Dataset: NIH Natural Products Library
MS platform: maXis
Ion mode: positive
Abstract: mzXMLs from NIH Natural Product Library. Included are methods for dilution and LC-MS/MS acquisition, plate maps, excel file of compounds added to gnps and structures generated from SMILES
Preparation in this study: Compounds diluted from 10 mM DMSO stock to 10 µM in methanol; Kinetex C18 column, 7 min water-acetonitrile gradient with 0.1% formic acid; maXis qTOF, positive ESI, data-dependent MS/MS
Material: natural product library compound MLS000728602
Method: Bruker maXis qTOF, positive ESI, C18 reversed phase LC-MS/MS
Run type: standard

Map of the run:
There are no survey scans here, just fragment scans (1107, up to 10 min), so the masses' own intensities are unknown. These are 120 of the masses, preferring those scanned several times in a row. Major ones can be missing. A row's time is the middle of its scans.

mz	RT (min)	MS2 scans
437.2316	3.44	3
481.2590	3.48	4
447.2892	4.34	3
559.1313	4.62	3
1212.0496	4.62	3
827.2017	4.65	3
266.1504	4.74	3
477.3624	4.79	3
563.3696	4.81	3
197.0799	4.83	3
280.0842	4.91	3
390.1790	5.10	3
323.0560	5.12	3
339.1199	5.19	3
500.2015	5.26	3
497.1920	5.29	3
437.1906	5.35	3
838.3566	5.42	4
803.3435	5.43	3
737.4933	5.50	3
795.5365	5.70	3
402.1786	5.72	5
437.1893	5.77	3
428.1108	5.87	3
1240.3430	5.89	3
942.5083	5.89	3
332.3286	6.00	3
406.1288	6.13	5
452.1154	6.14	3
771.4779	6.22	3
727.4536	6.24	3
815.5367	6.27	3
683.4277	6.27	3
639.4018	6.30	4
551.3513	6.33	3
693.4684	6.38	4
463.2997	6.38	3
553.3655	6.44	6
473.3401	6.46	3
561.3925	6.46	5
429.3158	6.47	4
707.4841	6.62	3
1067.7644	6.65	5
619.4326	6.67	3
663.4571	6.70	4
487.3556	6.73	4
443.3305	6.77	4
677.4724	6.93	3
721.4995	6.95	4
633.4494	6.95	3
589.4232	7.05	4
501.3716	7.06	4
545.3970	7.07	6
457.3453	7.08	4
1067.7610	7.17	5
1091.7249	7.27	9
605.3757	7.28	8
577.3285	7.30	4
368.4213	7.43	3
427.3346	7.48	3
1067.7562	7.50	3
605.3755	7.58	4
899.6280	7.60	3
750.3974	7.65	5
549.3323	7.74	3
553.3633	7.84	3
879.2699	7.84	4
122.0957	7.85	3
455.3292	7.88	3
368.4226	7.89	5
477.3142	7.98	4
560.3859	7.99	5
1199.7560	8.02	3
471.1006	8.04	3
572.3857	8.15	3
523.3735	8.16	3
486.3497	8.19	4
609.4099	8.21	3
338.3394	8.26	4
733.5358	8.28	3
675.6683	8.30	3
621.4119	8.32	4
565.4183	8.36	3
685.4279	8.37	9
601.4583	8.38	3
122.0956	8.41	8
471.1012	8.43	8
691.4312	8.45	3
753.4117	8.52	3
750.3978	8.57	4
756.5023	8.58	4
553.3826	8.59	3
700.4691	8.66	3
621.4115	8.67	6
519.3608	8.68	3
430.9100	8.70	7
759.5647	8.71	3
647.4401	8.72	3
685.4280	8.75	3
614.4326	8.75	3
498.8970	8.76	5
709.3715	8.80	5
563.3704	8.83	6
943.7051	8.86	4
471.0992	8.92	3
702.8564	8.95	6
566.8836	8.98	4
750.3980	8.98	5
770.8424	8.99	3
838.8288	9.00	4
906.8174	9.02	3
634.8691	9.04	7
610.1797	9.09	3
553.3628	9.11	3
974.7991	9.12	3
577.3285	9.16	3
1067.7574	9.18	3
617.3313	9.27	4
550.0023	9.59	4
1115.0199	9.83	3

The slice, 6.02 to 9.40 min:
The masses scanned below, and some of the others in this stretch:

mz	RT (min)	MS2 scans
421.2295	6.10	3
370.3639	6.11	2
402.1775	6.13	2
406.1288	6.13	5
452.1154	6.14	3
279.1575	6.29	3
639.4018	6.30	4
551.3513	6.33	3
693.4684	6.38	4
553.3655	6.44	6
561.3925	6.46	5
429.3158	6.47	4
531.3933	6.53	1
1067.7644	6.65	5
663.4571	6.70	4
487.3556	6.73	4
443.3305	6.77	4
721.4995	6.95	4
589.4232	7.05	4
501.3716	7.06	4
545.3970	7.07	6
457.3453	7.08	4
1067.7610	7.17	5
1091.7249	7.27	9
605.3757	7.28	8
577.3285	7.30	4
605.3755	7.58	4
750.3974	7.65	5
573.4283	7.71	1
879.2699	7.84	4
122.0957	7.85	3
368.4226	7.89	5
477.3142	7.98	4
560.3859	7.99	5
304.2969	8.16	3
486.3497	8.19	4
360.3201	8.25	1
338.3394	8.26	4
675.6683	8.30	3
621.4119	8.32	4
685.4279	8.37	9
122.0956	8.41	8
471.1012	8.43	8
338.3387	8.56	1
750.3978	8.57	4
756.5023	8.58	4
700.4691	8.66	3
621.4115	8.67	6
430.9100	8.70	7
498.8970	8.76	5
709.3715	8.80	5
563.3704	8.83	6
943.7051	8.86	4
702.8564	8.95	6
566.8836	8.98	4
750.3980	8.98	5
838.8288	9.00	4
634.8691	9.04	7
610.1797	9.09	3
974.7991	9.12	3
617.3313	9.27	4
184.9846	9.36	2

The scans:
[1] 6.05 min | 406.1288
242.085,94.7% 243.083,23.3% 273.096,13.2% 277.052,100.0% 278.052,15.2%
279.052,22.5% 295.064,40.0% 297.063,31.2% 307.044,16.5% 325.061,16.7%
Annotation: C23H20ClN3O2, [M+H]+: [nH]1c2ccccc2c2cc(C(=O)NCC3CCCO3)nc(-c3cccc(Cl)c3)c12 or an isomer (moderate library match).
Fragment ions: 243.083 C18H11O+; 277.052 C17H10ClN2+; 295.064 C17H12ClN2O+

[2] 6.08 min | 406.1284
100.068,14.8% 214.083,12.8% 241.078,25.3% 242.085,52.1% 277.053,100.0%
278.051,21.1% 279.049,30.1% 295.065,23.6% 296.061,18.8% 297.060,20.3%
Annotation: Level 3: C23H20ClN3O2 | [M+H]+ | C1CCOC1CNC(=O)c1cc2c([nH]c3ccccc32)c(-c2cccc(Cl)c2)n1 or isomer.
Fragment ions: 277.053 C17H10ClN2+; 295.065 C17H12ClN2O+

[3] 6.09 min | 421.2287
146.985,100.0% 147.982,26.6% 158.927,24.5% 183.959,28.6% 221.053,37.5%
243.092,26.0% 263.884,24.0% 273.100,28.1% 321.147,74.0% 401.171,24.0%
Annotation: Tentatively Tri(butoxyethyl)phosphate, CCCCOCCOP(=O)(OCCOCCCC)OCCOCCCC (C18H39O7P, [M+Na]+).

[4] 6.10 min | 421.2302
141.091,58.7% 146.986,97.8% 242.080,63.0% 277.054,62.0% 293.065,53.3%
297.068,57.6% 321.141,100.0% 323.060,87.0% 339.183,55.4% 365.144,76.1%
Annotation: Tentatively Tri(butoxyethyl)phosphate, CCCCOCCOP(=O)(OCCOCCCC)OCCOCCCC (C18H39O7P, [M+Na]+). Much of the strong signal is not assigned to this ion.

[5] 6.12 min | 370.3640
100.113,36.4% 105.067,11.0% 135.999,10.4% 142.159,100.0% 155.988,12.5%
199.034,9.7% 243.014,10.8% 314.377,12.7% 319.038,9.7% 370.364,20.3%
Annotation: Best ion formula, uncertain: C23H48NO2+. This scan alone may not settle the call.
Fragment ions: 100.113 C6H14N+; 142.159 C9H20N+

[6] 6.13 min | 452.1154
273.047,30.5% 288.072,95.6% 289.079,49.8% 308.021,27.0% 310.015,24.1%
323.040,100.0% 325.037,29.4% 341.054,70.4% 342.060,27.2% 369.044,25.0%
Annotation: Ranked ion formulas (unconfirmed): C24H22NO6S+ 0.12; C19H22N3O8S+ 0.09.

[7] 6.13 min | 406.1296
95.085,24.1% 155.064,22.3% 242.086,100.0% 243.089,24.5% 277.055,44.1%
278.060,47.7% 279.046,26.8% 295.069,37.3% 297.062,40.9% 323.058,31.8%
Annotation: Likely O=C(NCC1CCCO1)c1cc2c([nH]c3ccccc32)c(-c2cccc(Cl)c2)n1 or a close isomer (C23H20ClN3O2, [M+H]+).
Fragment ions: 95.085 C7H11+; 155.064 C9H12Cl+; 277.055 C17H10ClN2+; 323.058 C18H12ClN2O2+ (C5H9N lost)
Chance of each structure for C23H20ClN3O2 [M+H]+: O=C(NCC1CCCO1)c1cc2c([nH]c3ccccc32)c(-c2cccc(Cl)c2)n1, p=43%; O=C(NCC1CCCO1)c1cc2c3ccccc3nc-2c(-c2cccc(Cl)c2)[nH]1, p=19%; O=C(NCC1CCCO1)c1cc2c([nH]c3ccccc32)c(-c2ccccc2Cl)n1, p=15%; none of these, p=23%

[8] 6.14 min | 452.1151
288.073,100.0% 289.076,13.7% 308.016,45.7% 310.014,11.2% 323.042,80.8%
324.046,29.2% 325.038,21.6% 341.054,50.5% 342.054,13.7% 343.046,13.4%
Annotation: Ranked ion formulas (unconfirmed): C19H22N3O8S+ 0.11.

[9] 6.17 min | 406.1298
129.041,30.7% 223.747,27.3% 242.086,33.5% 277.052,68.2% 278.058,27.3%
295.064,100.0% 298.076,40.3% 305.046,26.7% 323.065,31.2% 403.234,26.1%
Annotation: Likely O=C(NCC1CCCO1)c1cc2c([nH]c3ccccc32)c(-c2cccc(Cl)c2)n1 or a close isomer (C23H20ClN3O2, [M+H]+). Class: Harmala alkaloids.
Fragment ions: 277.052 C17H10ClN2+; 295.064 C17H12ClN2O+; 298.076 C16H13ClN3O+; 305.046 C18H10ClN2O+
Chance of each structure for C23H20ClN3O2 [M+H]+: O=C(NCC1CCCO1)c1cc2c([nH]c3ccccc32)c(-c2cccc(Cl)c2)n1, p=43%; O=C(NCC1CCCO1)c1cc2c3ccccc3nc-2c(-c2cccc(Cl)c2)[nH]1, p=11%; O=C(NCC1CCCO1)c1cc2c([nH]c3ccccc32)c(-c2ccccc2Cl)n1, p=11%; none of these, p=35%

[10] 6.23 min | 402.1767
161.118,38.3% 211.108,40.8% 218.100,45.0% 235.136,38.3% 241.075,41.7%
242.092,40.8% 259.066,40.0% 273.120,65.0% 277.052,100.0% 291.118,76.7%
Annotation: Ion C24H24N3O3+, likely [M+H]+ of C24H23N3O3; structure open. This scan alone may not settle the call.
Fragment ions: 211.108 C10H15N2O3+; 241.075 C17H9N2+; 242.092 C13H12N3O2+; 291.118 C23H15+
Chance of each structure for C24H23N3O3 [M+H]+: COc1ccccc1-c1[nH]c(C(=O)NCC2CCCO2)cc2c3ccccc3nc1-2, p=25%; COc1cccc(-c2[nH]c(C(=O)NCC3CCCO3)cc3c4ccccc4nc2-3)c1, p=11%; COc1ccc(-c2[nH]c(C(=O)NCC3CCCO3)cc3c4ccccc4nc2-3)cc1, p=9%; COc1ccccc1-c1nc(C(=O)NCC2CCCO2)cc2c1[nH]c1ccccc12, p=3%; COc1cccc(-c2nc(C(=O)NCC3CCCO3)cc3c2[nH]c2ccccc23)c1, p=3%; none of these, p=49%

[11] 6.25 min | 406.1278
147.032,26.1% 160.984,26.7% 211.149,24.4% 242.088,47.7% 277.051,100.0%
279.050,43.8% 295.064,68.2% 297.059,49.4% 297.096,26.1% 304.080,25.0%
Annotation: Likely O=C(NCC1CCCO1)c1cc2c([nH]c3ccccc32)c(-c2cccc(Cl)c2)n1 or a close isomer (C23H20ClN3O2, [M+H]+). Class: Harmala alkaloids.
Fragment ions: 147.032 C5H8ClN2O+; 277.051 C17H10ClN2+; 295.064 C17H12ClN2O+
Chance of each structure for C23H20ClN3O2 [M+H]+: O=C(NCC1CCCO1)c1cc2c([nH]c3ccccc32)c(-c2cccc(Cl)c2)n1, p=43%; O=C(NCC1CCCO1)c1cc2c3ccccc3nc-2c(-c2cccc(Cl)c2)[nH]1, p=13%; O=C(NCC1CCCO1)c1cc2c([nH]c3ccccc32)c(-c2ccccc2Cl)n1, p=6%; none of these, p=38%

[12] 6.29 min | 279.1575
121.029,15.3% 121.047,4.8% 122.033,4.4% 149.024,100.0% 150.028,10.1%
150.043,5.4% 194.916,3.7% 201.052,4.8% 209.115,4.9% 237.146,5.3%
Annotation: Ion C16H23O4+, likely [M+H]+ of C16H22O4; structure open. Class: Benzene and substituted derivatives.
Fragment ions: 121.029 C7H5O2+; 149.024 C8H5O3+
Chance of each structure for C16H22O4 [M+H]+: Dibutyl phthalate, CCCCOC(=O)c1ccccc1C(=O)OCCCC, p=34%; Diisobutyl phthalate, CC(C)COC(=O)c1ccccc1C(=O)OCC(C)C, p=5%; none of these, p=61%

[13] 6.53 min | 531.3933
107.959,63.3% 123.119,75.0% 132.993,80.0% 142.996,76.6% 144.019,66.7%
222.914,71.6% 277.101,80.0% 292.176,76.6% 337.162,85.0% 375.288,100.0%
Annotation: Low-mass fragments fit 142.996 C5H3O5+, 123.119 C9H15+.

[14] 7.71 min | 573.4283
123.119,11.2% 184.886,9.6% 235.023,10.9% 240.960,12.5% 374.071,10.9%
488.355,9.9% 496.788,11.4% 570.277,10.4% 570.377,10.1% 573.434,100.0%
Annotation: Low-mass fragments fit 123.119 C9H15+.

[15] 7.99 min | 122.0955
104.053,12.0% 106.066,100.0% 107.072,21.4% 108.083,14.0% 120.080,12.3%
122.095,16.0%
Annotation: Ion C8H12N+, likely [M+H]+ of C8H11N; structure open.
Fragment ions: 106.066 C7H8N+ (CH4 lost); 122.095 C8H12N+ precursor
Chance of each structure for C8H11N [M+H]+: 2,4,6-Trimethylpyridine, Cc1cc(C)nc(C)c1, p=13%; N,N-Dimethylaniline, CN(C)c1ccccc1, p=6%; none of these, p=81%

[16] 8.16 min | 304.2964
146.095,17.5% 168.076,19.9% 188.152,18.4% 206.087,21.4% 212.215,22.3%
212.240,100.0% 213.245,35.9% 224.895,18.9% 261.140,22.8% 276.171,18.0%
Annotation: The ion is C21H38N+. This scan alone may not settle the call. Much of the strong signal is not assigned to this ion.

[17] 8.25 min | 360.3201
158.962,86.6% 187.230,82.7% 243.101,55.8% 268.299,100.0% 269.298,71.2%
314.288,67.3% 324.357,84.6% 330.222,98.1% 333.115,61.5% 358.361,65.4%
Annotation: Best ion formula, uncertain: C22H43NNaO+. This ion alone may not settle the call. Much of the strong signal is not assigned to this ion.

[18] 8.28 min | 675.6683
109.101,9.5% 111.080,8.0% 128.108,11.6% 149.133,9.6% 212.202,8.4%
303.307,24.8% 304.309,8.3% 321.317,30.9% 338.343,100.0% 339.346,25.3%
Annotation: The ion is C44H87N2O2+. Class: Fatty Acyls.
Fragment ions: 109.101 C8H13+; 111.080 C7H11O+; 128.108 C7H14NO+; 149.133 C11H17+; 212.202 C13H26NO+; 303.307 C22H39+; 321.317 C22H41O+; 338.343 C22H44NO+

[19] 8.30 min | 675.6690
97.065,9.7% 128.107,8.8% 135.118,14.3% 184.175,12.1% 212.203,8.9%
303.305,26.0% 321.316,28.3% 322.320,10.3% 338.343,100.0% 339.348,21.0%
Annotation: The ion is C44H87N2O2+.
Fragment ions: 97.065 C6H9O+; 128.107 C7H14NO+; 135.118 C10H15+; 212.203 C13H26NO+; 321.316 C22H41O+; 338.343 C22H44NO+

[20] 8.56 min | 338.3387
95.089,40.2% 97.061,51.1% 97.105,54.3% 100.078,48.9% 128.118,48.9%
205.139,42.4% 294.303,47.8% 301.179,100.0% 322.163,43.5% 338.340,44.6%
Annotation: Best ion formula, uncertain: C22H44NO+. This scan alone may not settle the call. Much of the strong signal is not assigned to this ion.

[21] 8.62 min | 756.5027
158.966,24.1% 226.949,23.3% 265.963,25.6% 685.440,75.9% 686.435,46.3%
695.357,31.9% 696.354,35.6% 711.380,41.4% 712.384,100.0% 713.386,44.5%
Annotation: Unknown.

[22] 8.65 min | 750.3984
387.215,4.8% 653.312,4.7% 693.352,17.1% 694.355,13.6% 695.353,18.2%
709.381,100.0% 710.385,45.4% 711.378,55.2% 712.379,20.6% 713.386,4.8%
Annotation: Ranked ion formulas (unconfirmed): C46H56NO8+ 0.22.

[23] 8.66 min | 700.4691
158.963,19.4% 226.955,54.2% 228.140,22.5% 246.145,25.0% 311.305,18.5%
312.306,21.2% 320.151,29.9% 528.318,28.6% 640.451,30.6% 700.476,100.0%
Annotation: Losses from the precursor: C2H4O2 to 640.451.

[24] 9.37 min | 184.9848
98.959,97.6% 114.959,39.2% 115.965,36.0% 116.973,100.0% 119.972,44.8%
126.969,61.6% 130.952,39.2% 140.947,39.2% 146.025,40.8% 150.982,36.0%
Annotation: Losses from the precursor: 3 H2O to 130.952.

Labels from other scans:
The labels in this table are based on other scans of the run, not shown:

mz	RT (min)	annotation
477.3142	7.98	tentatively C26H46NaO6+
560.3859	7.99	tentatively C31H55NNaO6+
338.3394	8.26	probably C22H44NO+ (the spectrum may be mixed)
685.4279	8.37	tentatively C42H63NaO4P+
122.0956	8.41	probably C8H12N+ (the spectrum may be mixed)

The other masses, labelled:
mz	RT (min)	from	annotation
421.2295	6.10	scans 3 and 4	tentatively Tri(butoxyethyl)phosphate, C18H39O7P [M+Na]+, usually a lab contaminant
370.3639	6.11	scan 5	tentatively C23H48NO2+
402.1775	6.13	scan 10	probably C24H23N3O3 [M+H]+
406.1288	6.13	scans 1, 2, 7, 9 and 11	likely O=C(NCC1CCCO1)c1cc2c([nH]c3ccccc32)c(-c2cccc(Cl)c2)n1 or an isomer, C23H20ClN3O2 [M+H]+
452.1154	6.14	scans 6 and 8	not assigned
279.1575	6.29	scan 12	probably C16H22O4 [M+H]+
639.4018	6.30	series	likely a PEG-type polymer or detergent, one of a series 44.026 Da apart in neutral mass
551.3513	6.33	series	likely a PEG-type polymer or detergent, one of a series 44.026 Da apart in neutral mass
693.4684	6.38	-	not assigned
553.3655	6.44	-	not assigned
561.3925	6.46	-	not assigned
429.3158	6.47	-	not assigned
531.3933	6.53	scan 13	not assigned
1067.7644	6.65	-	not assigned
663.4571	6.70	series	likely a PEG-type polymer or detergent, one of a series 44.026 Da apart in neutral mass
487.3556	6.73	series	likely a PEG-type polymer or detergent, one of a series 44.026 Da apart in neutral mass
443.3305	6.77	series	likely a PEG-type polymer or detergent, one of a series 44.026 Da apart in neutral mass
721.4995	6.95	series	likely a PEG-type polymer or detergent, one of a series 44.026 Da apart in neutral mass
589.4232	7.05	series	likely a PEG-type polymer or detergent, one of a series 44.026 Da apart in neutral mass
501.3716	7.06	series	likely a PEG-type polymer or detergent, one of a series 44.026 Da apart in neutral mass
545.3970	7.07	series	likely a PEG-type polymer or detergent, one of a series 44.026 Da apart in neutral mass
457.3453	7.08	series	likely a PEG-type polymer or detergent, one of a series 44.026 Da apart in neutral mass
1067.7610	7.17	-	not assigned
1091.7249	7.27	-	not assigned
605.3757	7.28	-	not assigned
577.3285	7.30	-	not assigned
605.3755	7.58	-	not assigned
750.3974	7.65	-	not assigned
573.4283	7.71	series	likely a PEG-type polymer or detergent, one of a series 44.026 Da apart in neutral mass
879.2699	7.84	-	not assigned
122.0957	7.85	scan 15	probably C8H11N [M+H]+
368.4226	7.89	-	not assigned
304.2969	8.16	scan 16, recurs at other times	probably C21H38N+ (the spectrum may be mixed) (perhaps background, or a peak's tail)
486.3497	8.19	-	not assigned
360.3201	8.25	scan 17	tentatively C22H43NNaO+ (the spectrum may be mixed)
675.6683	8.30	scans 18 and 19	C44H87N2O2+
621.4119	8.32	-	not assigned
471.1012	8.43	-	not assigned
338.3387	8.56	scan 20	tentatively C22H44NO+ (the spectrum may be mixed)
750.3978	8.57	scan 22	not assigned
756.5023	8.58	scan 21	not assigned
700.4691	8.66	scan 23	not assigned
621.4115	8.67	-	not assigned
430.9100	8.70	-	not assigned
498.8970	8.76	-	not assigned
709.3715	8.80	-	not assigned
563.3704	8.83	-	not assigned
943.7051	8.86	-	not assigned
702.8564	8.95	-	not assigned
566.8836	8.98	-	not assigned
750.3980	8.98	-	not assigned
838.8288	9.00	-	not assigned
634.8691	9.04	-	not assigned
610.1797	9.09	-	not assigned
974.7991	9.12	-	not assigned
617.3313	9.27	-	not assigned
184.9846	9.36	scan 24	not assigned